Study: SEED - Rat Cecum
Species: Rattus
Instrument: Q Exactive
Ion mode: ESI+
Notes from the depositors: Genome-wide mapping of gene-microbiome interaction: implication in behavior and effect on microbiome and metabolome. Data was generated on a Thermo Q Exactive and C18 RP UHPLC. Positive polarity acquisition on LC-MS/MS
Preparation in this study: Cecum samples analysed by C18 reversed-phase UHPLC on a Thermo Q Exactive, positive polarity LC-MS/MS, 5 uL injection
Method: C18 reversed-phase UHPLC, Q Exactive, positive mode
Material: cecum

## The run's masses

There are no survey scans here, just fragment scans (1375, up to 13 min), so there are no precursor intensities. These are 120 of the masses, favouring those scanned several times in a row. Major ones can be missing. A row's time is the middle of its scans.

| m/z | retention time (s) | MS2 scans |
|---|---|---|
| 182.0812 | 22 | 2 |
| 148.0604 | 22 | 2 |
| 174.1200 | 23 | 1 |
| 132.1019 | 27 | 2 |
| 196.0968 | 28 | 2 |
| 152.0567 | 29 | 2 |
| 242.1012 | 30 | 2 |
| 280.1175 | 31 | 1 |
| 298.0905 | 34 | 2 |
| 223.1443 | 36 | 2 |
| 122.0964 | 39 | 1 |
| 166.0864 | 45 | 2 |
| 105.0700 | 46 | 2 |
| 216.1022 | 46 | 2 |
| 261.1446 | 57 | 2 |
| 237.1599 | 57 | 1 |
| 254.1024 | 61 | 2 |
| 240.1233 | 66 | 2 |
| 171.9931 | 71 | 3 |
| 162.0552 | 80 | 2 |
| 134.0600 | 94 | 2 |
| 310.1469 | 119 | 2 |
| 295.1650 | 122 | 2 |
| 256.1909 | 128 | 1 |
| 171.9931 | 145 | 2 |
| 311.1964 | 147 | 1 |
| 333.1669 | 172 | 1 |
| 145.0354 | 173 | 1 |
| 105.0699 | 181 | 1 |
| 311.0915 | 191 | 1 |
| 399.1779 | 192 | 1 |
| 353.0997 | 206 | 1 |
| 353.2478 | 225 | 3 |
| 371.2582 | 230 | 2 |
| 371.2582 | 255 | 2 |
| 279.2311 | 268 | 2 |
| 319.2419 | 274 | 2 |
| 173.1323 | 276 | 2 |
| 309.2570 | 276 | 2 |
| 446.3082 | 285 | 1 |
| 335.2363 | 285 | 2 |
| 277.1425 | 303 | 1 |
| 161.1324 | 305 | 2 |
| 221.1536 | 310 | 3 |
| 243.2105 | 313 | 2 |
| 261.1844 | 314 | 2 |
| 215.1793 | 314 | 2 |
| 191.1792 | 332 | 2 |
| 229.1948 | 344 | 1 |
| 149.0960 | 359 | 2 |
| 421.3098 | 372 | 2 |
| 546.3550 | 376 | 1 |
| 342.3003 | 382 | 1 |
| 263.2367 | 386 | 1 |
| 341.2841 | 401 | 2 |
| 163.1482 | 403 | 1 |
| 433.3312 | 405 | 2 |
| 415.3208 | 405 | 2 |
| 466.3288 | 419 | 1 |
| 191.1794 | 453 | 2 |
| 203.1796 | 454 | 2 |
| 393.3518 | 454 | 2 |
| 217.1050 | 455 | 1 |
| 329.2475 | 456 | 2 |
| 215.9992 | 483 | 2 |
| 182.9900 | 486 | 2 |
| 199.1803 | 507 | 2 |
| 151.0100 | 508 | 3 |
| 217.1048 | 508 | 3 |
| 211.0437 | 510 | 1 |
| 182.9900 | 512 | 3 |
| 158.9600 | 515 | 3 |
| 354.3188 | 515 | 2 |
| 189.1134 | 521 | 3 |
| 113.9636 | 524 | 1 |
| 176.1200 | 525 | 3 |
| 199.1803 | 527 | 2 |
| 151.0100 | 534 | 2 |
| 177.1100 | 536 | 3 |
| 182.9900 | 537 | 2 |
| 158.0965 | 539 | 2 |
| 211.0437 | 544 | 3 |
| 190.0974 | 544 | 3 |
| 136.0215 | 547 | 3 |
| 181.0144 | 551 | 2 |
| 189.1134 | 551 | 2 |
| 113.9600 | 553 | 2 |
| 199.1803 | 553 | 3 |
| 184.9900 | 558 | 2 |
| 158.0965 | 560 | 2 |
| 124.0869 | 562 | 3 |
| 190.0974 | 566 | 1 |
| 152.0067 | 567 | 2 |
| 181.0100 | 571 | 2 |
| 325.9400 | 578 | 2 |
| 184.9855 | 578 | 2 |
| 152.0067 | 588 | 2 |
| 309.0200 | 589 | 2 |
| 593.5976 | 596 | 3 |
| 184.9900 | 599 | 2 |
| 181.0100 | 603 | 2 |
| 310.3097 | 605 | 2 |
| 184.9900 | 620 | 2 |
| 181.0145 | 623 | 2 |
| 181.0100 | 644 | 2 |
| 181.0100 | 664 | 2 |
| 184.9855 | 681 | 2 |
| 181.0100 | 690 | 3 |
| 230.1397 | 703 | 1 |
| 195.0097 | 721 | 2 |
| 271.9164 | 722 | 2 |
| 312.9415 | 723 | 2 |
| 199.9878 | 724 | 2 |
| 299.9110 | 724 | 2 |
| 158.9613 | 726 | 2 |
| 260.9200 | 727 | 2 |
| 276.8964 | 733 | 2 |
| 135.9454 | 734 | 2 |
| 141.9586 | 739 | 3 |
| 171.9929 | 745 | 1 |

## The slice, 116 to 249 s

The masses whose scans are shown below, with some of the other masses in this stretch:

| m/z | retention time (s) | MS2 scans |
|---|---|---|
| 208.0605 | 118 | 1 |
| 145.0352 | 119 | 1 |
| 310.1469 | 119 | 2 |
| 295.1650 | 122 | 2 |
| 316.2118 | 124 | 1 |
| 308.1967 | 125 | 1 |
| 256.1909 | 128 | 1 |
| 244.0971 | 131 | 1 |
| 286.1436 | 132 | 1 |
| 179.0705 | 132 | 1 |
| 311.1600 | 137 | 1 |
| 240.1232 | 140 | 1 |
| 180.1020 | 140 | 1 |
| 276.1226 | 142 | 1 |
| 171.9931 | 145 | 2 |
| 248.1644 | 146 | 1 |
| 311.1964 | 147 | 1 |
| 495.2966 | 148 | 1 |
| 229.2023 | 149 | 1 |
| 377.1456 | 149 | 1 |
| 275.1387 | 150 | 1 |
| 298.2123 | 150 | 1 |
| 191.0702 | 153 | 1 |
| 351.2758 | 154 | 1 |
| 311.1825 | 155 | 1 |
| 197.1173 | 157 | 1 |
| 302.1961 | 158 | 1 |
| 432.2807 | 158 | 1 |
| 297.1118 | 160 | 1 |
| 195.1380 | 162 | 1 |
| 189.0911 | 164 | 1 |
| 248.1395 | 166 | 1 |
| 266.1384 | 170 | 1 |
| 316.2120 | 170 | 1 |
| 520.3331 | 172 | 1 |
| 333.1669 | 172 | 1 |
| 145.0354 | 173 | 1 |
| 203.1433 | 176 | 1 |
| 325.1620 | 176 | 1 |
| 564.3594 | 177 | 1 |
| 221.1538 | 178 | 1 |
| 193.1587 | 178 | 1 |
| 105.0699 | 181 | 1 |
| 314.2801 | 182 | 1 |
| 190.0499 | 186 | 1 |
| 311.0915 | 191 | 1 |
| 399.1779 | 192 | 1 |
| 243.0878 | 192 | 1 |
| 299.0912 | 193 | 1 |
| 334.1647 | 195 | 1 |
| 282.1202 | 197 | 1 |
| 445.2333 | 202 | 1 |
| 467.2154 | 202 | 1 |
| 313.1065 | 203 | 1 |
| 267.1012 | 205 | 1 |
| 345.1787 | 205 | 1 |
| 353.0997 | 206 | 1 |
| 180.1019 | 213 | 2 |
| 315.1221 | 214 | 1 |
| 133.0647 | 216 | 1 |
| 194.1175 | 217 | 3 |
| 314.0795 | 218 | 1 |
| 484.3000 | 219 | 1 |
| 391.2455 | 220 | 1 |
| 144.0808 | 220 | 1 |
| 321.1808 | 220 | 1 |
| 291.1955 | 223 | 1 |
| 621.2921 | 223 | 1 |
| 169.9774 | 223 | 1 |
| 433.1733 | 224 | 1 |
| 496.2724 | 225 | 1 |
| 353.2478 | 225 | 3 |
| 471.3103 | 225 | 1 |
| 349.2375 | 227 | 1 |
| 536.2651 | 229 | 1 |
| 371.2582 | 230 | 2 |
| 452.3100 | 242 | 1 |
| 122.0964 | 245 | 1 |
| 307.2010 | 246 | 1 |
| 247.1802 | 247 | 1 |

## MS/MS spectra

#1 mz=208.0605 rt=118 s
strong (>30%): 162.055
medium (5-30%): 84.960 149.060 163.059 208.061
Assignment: Likely formula C10H9NO4 ([M+H]+, ion C10H10NO4+). Estimated probability 0.91.
Peak assignments: m/z 208.061 C10H10NO4+ (precursor) | m/z 162.055 C9H8NO2+ (CH2O2 lost) | m/z 149.060 C9H9O2+ (CHNO2 lost)

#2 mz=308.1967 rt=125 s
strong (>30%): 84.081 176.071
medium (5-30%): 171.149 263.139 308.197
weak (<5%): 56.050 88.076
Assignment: Ion formula C16H26N3O3+; adduct and structure open. Estimated probability 0.98.
Peak assignments: m/z 308.197 C16H26N3O3+ (precursor) | m/z 263.139 C14H19N2O3+ (C2H7N lost) | m/z 176.071 C10H10NO2+ | m/z 171.149 C9H19N2O+ | m/z 88.076 C4H10NO+ | m/z 84.081 C5H10N+

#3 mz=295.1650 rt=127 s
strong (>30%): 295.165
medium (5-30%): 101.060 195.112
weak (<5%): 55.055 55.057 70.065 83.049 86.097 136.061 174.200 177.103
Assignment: Ion formula C15H23N2O4+; adduct and structure open. Estimated probability 1.00.
Peak assignments: m/z 295.165 C15H23N2O4+ (precursor) | m/z 195.112 C10H15N2O2+ | m/z 177.103 C10H13N2O+ | m/z 101.060 C5H9O2+ | m/z 86.097 C5H12N+ | m/z 83.049 C5H7O+ | m/z 70.065 C4H8N+ | m/z 55.055 C4H7+

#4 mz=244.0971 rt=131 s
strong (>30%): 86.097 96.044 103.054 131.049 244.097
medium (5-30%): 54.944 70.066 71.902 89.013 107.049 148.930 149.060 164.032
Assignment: Ion formula C14H14NO3+; adduct and structure open. Estimated probability 0.94.
Peak assignments: m/z 244.097 C14H14NO3+ (precursor) | m/z 149.060 C9H9O2+ (C5H5NO lost) | m/z 131.049 C9H7O+ | m/z 107.049 C7H7O+ | m/z 103.054 C8H7+ | m/z 96.044 C5H6NO+ | m/z 70.066 C4H8N+

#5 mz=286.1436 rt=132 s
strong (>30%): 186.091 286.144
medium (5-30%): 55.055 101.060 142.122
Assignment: Likely formula C17H19NO3 ([M+H]+, ion C17H20NO3+). Estimated probability 0.90.
Peak assignments: m/z 286.144 C17H20NO3+ (precursor) | m/z 186.091 C12H12NO+ | m/z 101.060 C5H9O2+ | m/z 55.055 C4H7+

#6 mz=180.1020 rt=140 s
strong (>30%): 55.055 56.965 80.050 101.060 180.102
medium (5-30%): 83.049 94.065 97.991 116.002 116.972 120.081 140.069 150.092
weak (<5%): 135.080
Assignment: Ion formula C10H14NO2+; adduct and structure open. Estimated probability 1.00.
Peak assignments: m/z 180.102 C10H14NO2+ (precursor) | m/z 150.092 C9H12NO+ (CH2O lost) | m/z 135.080 C9H11O+ (CH3NO lost) | m/z 120.081 C8H10N+ (C2H4O2 lost) | m/z 101.060 C5H9O2+ (C5H5N lost) | m/z 94.065 C6H8N+ (C4H6O2 lost) | m/z 83.049 C5H7O+ (C5H7NO lost) | m/z 80.050 C5H6N+ | m/z 55.055 C4H7+
Chance of each structure for C10H14NO2 [M]+: carboxybutylpyridinium, O=C(O)CCCC[n+]1ccccc1: 0.29 | none of these: 0.71

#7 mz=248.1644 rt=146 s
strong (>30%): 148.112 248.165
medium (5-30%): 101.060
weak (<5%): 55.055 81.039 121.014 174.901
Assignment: Ion formula C15H22NO2+; adduct and structure open. Estimated probability 1.00.
Peak assignments: m/z 248.165 C15H22NO2+ (precursor) | m/z 148.112 C10H14N+ | m/z 101.060 C5H9O2+ | m/z 55.055 C4H7+

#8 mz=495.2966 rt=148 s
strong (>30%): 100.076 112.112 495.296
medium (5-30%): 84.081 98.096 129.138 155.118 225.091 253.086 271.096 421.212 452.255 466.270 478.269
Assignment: Likely formula C28H38N4O4 ([M+H]+, ion C28H39N4O4+). Estimated probability 0.98. Class: Macrolactams.
Peak assignments: m/z 495.296 C28H39N4O4+ (precursor) | m/z 478.269 C28H36N3O4+ (NH3 lost) | m/z 466.270 C27H36N3O4+ (CH3N lost) | m/z 452.255 C26H34N3O4+ (C2H5N lost) | m/z 421.212 C25H29N2O4+ (C3H10N2 lost) | m/z 271.096 C16H15O4+ | m/z 253.086 C16H13O3+ | m/z 225.091 C15H13O2+ | m/z 155.118 C8H15N2O+ | m/z 129.138 C7H17N2+ | m/z 112.112 C7H14N+ | m/z 100.076 C5H10NO+ | m/z 98.096 C6H12N+ | m/z 84.081 C5H10N+
Chance of each structure for C28H38N4O4 [M+H]+: O=C1CC2NCCCNCCCCN(CCCN1)C(=O)CCc1ccc(O)c(c1)Oc1ccc2cc1 (in silico): 0.18 | none of these: 0.82

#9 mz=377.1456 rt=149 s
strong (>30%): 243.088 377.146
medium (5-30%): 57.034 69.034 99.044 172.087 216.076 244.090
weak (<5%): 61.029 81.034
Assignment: [M+H]+, C17H20N4O6, c1c(C)c(C)cc2c1nc1c(=O)[nH]c(=O)nc-1n2CC(O)C(O)C(O)CO, Riboflavin [level 2]. Class: Organoheterocyclic compounds / Pteridines and derivatives.
Peak assignments: m/z 377.146 C17H21N4O6+ (precursor) | m/z 243.088 C12H11N4O2+ from *n1c2nc(=O)[nH]c(=O)c-2nc2cc(C)c(C)cc21 | m/z 216.076 C11H10N3O2+ | m/z 172.087 C10H10N3+ | m/z 99.044 C5H7O2+ | m/z 81.034 C5H5O+ | m/z 69.034 C4H5O+ | m/z 61.029 C2H5O2+ | m/z 57.034 C3H5O+

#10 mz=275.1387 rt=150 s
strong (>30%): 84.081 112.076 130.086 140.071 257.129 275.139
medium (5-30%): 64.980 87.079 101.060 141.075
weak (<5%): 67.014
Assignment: Likely formula C15H18N2O3 ([M+H]+, ion C15H19N2O3+). Estimated probability 0.96.
Peak assignments: m/z 275.139 C15H19N2O3+ (precursor) | m/z 257.129 C15H17N2O2+ (H2O lost) | m/z 140.071 C7H10NO2+ | m/z 130.086 C6H12NO2+ | m/z 112.076 C6H10NO+ | m/z 101.060 C5H9O2+ | m/z 84.081 C5H10N+
Chance of each structure for C15H18N2O3 [M+H]+: O=C(O)CCCCNCC(=O)c1c[nH]c2ccccc12 (in silico): 0.10 | none of these: 0.90

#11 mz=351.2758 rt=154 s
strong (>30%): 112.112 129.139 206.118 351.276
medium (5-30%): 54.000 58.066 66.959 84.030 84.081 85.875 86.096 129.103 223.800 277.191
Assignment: Likely formula C19H34N4O2 ([M+H]+, ion C19H35N4O2+). Estimated probability 0.78. Class: Phenols.
Peak assignments: m/z 351.276 C19H35N4O2+ (precursor) | m/z 277.191 C16H25N2O2+ (C3H10N2 lost) | m/z 206.118 C12H16NO2+ | m/z 129.139 C7H17N2+ | m/z 129.103 C6H13N2O+ | m/z 112.112 C7H14N+ | m/z 86.096 C5H12N+ | m/z 84.081 C5H10N+ | m/z 58.066 C3H8N+
Chance of each structure for C19H34N4O2 [M+H]+: NCCCNCCCCNCCCNC(=O)CCc1ccc(O)cc1: 0.45 | NCCCNCCCCNCCCNC(=O)CCc1ccccc1O: 0.06 | NCCCNCCCCNCCCNC(=O)CCc1cccc(O)c1: 0.05 | none of these: 0.44

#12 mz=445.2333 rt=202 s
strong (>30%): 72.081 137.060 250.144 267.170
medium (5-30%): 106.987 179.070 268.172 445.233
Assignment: Tentatively JBIR-94, COc1cc(CCC(=O)NCCCCNC(=O)CCc2ccc(O)c(OC)c2)ccc1O (C24H32N2O6, [M+H]+). Estimated probability 0.70. Class: Phenols.
Peak assignments: m/z 445.233 C24H33N2O6+ (precursor) | m/z 267.170 C14H23N2O3+ | m/z 250.144 C14H20NO3+ | m/z 179.070 C10H11O3+ | m/z 137.060 C8H9O2+ | m/z 72.081 C4H10N+
Chance of each structure for C24H32N2O6 [M+H]+: JBIR-94, COc1cc(CCC(=O)NCCCCNC(=O)CCc2ccc(O)c(OC)c2)ccc1O: 0.70 | none of these: 0.30

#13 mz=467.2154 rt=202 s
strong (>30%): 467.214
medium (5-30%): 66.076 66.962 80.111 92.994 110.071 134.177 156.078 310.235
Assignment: Comes out with scan 12, and together they fit one molecule, C24H32N2O6, as [M+H]+ there and [M+Na]+ here. That would make the ion C24H32N2NaO6+.

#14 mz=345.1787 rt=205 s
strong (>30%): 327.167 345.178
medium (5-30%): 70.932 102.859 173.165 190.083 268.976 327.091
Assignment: Ion formula probably C17H26N2NaO4+. Estimated probability 0.59.
Peak assignments: m/z 345.178 C17H26N2NaO4+ (precursor) | m/z 327.167 C17H24N2NaO3+ (H2O lost) | m/z 190.083 C9H13NNaO2+ | m/z 173.165 C9H21N2O+

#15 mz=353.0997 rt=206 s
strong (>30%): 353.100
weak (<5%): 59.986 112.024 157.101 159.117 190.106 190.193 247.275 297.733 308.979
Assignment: Ion formula probably C18H18NaO6+.

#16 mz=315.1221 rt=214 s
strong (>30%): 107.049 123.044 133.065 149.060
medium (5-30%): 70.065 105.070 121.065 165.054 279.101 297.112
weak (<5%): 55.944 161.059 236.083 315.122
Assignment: Likely formula C18H18O5 ([M+H]+, ion C18H19O5+). Estimated probability 0.97. Class: Furanoid lignans.
Peak assignments: m/z 315.122 C18H19O5+ (precursor) | m/z 297.112 C18H17O4+ (H2O lost) | m/z 279.101 C18H15O3+ (2 H2O lost) | m/z 165.054 C9H9O3+ | m/z 161.059 C10H9O2+ | m/z 149.060 C9H9O2+ | m/z 133.065 C9H9O+ | m/z 123.044 C7H7O2+ | m/z 121.065 C8H9O+ | m/z 107.049 C7H7O+ | m/z 105.070 C8H9+
Chance of each structure for C18H18O5 [M+H]+: 5-Hydroxyenterolactone, O=C1OCC(Cc2cccc(O)c2)C1Cc1cc(O)cc(O)c1: 0.26 | 4'-Hydroxyenterolactone, O=C1OCC(Cc2ccc(O)c(O)c2)C1Cc1cccc(O)c1: 0.10 | 4-Hydroxyenterolactone, O=C1OCC(Cc2cccc(O)c2)C1Cc1ccc(O)c(O)c1: 0.08 | 6'-Hydroxyenterolactone, O=C1OCC(Cc2cc(O)ccc2O)C1Cc1cccc(O)c1: 0.04 | 6-Hydroxyenterolactone, O=C1OCC(Cc2cccc(O)c2)C1Cc1cc(O)ccc1O: 0.04 | none of these: 0.48

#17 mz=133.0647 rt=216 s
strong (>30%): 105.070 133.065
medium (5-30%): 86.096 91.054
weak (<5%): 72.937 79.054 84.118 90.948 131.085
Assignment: Mass differences fit CO to 105.070, C2H2O to 91.054. Small ions: 105.070 C8H9+, 91.054 C7H7+, 86.096 C5H12N+. Possible markers: 91.054 (benzyl or tropylium).

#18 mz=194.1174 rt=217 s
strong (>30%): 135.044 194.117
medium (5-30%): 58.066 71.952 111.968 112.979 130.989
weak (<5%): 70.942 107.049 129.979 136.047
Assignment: Likely formula C11H16NO2 ([M]+, ion C11H16NO2+). Estimated probability 0.81.
Peak assignments: m/z 194.117 C11H16NO2+ (precursor) | m/z 135.044 C8H7O2+ (C3H9N lost) | m/z 58.066 C3H8N+
Chance of each structure for C11H16NO2 [M]+: (4-carboxyphenyl)methyl-trimethylazanium, C[N+](C)(C)Cc1ccc(C(=O)O)cc1: 0.48 | (3-carboxyphenyl)methyl-trimethylazanium, C[N+](C)(C)Cc1cccc(C(=O)O)c1: 0.03 | none of these: 0.49

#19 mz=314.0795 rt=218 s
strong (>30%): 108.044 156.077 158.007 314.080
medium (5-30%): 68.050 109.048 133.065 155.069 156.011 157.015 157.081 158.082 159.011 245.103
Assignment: Small ions: 156.077 C6H10N3O2+, 108.044 C6H6NO+, 68.050 C4H6N+.

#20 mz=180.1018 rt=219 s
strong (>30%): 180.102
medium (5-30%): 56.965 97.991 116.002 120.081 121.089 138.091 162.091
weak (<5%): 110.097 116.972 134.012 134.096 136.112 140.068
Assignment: Ion formula C10H14NO2+; adduct and structure open.

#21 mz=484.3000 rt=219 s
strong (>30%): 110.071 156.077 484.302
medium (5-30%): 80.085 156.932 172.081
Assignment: Ion formula probably C24H42N3O7+. This scan alone may not settle the call. Estimated probability 0.74.
Peak assignments: m/z 484.302 C24H42N3O7+ (precursor) | m/z 156.077 C6H10N3O2+ | m/z 110.071 C5H8N3+

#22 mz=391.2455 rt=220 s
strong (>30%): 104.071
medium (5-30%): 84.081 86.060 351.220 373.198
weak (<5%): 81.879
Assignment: Small ions: 104.071 C4H10NO2+, 86.060 C4H8NO+, 84.081 C5H10N+.

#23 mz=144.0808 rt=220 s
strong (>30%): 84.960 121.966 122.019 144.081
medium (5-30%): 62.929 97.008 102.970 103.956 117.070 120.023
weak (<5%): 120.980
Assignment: Ion formula probably C10H10N+. Possibly formed in the source. Some main peaks are unassigned, so the spectrum may be mixed.

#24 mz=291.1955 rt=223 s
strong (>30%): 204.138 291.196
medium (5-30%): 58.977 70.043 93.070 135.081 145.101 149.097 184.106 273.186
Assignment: Likely formula C18H26O3 ([M+H]+, ion C18H27O3+). Estimated probability 0.77.
Peak assignments: m/z 291.196 C18H27O3+ (precursor) | m/z 273.186 C18H25O2+ (H2O lost) | m/z 149.097 C10H13O+ | m/z 145.101 C11H13+ | m/z 135.081 C9H11O+ | m/z 93.070 C7H9+
Chance of each structure for C18H26O3 [M+H]+: oxabolone, CC12CCC3C4CCC(=O)C(O)=C4CCC3C1CCC2O: 0.33 | COC1=CCC2=C(CCC3C2CCC2(C)C(O)COC32)C1: 0.10 | CCCOc1cc(C)c2c(c1C)CC(C(C)C(=O)O)CC2: 0.05 | none of these: 0.52

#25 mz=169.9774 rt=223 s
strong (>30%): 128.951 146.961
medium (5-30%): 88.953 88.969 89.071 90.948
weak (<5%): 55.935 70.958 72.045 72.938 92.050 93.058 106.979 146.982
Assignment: Likely inorganic or metal-containing ion. Estimated probability 0.80.

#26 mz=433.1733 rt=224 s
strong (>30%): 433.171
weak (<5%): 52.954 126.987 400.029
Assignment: Ion formula probably C23H26N2NaO5+.

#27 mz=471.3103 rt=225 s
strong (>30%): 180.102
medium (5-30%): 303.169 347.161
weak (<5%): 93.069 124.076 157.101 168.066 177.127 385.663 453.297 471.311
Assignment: Ion formula probably C29H43O5+. Another ion of the same compound would help confirm this. Some main peaks are unassigned, so the spectrum may be mixed.

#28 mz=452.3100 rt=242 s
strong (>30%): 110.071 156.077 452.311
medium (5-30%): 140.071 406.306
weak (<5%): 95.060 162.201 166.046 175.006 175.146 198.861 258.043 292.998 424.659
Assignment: Likely formula C24H41N3O5 ([M+H]+, ion C24H42N3O5+). Estimated probability 0.73.
Peak assignments: m/z 452.311 C24H42N3O5+ (precursor) | m/z 406.306 C23H40N3O3+ (CH2O2 lost) | m/z 156.077 C6H10N3O2+ | m/z 140.071 C7H10NO2+ | m/z 110.071 C5H8N3+ | m/z 95.060 C5H7N2+
Chance of each structure for C24H41N3O5 [M+H]+: O=C(O)CCCCCCCCCCCCCCCCC(=O)NC(Cc1cnc[nH]1)C(=O)O (in silico): 0.22 | none of these: 0.78

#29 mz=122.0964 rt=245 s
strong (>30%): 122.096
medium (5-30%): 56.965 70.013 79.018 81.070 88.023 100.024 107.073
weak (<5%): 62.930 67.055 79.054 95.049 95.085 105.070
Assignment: Ion formula C8H12N+; adduct and structure open.

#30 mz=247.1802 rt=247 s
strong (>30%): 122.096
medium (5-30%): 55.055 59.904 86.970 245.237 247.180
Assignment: Likely formula C15H22N2O ([M+H]+, ion C15H23N2O+). Estimated probability 0.90.
Peak assignments: m/z 247.180 C15H23N2O+ (precursor) | m/z 122.096 C8H12N+ | m/z 55.055 C4H7+
Chance of each structure for C15H22N2O [M+H]+: 1-cyclohexyl-3-(4-ethylphenyl)urea, CCc1ccc(NC(=O)NC2CCCCC2)cc1: 0.22 | 3-cyclohexyl-1-methyl-1-(2-methylphenyl)urea, Cc1ccccc1N(C)C(=O)NC1CCCCC1: 0.05 | Piquindone, CCc1c(C)[nH]c2c1C(=O)C1CN(C)CCC1C2: 0.04 | none of these: 0.69

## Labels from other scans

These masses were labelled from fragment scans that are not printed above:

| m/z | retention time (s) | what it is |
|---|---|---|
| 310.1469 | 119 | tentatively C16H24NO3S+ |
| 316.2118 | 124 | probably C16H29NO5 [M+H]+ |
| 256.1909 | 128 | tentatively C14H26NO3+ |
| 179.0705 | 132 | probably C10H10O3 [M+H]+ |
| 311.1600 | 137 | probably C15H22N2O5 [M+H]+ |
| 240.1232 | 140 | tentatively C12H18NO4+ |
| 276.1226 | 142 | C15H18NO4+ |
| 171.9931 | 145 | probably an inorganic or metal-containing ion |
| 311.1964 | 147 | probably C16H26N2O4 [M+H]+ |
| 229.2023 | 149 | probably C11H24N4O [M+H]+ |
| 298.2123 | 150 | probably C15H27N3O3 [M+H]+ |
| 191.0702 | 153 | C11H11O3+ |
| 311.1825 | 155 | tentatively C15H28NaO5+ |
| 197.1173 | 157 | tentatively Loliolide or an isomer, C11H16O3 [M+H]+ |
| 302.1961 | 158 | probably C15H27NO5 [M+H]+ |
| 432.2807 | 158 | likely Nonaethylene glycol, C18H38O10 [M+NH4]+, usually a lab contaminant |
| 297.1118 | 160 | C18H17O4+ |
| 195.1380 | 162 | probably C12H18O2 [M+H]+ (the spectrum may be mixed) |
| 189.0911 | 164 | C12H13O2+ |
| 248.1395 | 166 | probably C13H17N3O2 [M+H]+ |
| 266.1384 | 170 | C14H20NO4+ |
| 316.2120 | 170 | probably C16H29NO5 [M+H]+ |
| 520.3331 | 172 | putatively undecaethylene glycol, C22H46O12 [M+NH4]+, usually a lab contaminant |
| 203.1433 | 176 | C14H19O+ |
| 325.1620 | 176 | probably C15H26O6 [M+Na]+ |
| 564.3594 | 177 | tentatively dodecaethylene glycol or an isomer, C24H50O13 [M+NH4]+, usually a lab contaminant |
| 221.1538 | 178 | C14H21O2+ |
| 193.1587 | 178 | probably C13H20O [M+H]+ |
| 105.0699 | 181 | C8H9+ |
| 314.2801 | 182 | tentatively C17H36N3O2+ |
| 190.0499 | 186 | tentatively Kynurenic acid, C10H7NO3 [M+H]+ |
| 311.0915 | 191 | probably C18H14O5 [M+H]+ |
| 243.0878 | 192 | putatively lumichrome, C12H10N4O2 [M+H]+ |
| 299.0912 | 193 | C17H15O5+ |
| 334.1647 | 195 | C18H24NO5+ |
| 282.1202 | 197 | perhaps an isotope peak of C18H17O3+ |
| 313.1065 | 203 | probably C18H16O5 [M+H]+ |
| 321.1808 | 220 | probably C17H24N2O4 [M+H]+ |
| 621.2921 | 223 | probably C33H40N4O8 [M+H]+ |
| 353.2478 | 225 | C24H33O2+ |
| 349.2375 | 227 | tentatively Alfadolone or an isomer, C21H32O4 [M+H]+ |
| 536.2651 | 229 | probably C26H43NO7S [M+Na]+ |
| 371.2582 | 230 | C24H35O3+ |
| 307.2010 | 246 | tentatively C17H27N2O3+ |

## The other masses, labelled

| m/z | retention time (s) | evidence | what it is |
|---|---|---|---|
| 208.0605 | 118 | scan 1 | probably C10H9NO4 [M+H]+ |
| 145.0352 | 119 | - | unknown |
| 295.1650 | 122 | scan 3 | C15H23N2O4+ |
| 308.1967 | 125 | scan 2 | C16H26N3O3+ |
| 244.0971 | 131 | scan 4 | C14H14NO3+ |
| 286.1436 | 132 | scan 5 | probably C17H19NO3 [M+H]+ |
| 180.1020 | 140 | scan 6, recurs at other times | C10H14NO2+ (perhaps background, or a peak's tail) |
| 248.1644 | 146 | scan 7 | C15H22NO2+ |
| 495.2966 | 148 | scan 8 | probably C28H38N4O4 [M+H]+ |
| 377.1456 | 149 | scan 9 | putatively Riboflavin, C17H20N4O6 [M+H]+ |
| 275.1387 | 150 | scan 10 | probably C15H18N2O3 [M+H]+ |
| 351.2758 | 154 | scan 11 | probably C19H34N4O2 [M+H]+ |
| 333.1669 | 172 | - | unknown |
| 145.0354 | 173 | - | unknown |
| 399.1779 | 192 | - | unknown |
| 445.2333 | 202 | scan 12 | tentatively JBIR-94, C24H32N2O6 [M+H]+ |
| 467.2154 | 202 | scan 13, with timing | probably [M+Na]+ of the molecule that gives 445.2333 (tentatively JBIR-94) |
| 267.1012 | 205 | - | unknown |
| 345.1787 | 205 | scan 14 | tentatively C17H26N2NaO4+ |
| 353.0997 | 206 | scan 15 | tentatively C18H18NaO6+ |
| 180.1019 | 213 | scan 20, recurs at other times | probably C10H14NO2+ (perhaps background, or a peak's tail) |
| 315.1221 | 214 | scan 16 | probably C18H18O5 [M+H]+ |
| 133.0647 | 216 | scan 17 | unknown |
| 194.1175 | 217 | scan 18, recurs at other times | probably C11H16NO2 [M]+ (perhaps background, or a peak's tail) |
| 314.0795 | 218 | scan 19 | unknown |
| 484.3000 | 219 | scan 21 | tentatively C24H42N3O7+ |
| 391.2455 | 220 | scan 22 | unknown |
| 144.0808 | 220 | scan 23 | tentatively C10H10N+ (the spectrum may be mixed) |
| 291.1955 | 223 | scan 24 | probably C18H26O3 [M+H]+ |
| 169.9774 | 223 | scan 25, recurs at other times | probably an inorganic or metal-containing ion (perhaps background, or a peak's tail) |
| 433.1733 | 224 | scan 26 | tentatively C23H26N2NaO5+ |
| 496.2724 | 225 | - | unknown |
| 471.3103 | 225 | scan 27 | tentatively C29H43O5+ (the spectrum may be mixed) |
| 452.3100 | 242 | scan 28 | probably C24H41N3O5 [M+H]+ |
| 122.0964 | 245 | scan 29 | probably C8H12N+ |
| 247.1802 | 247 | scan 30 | probably C15H22N2O [M+H]+ |

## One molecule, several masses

- At 202 s, 2 masses probably come from one molecule, tentatively JBIR-94 (C24H32N2O6): 445.2333 [M+H]+ and 467.2154 [M+Na]+.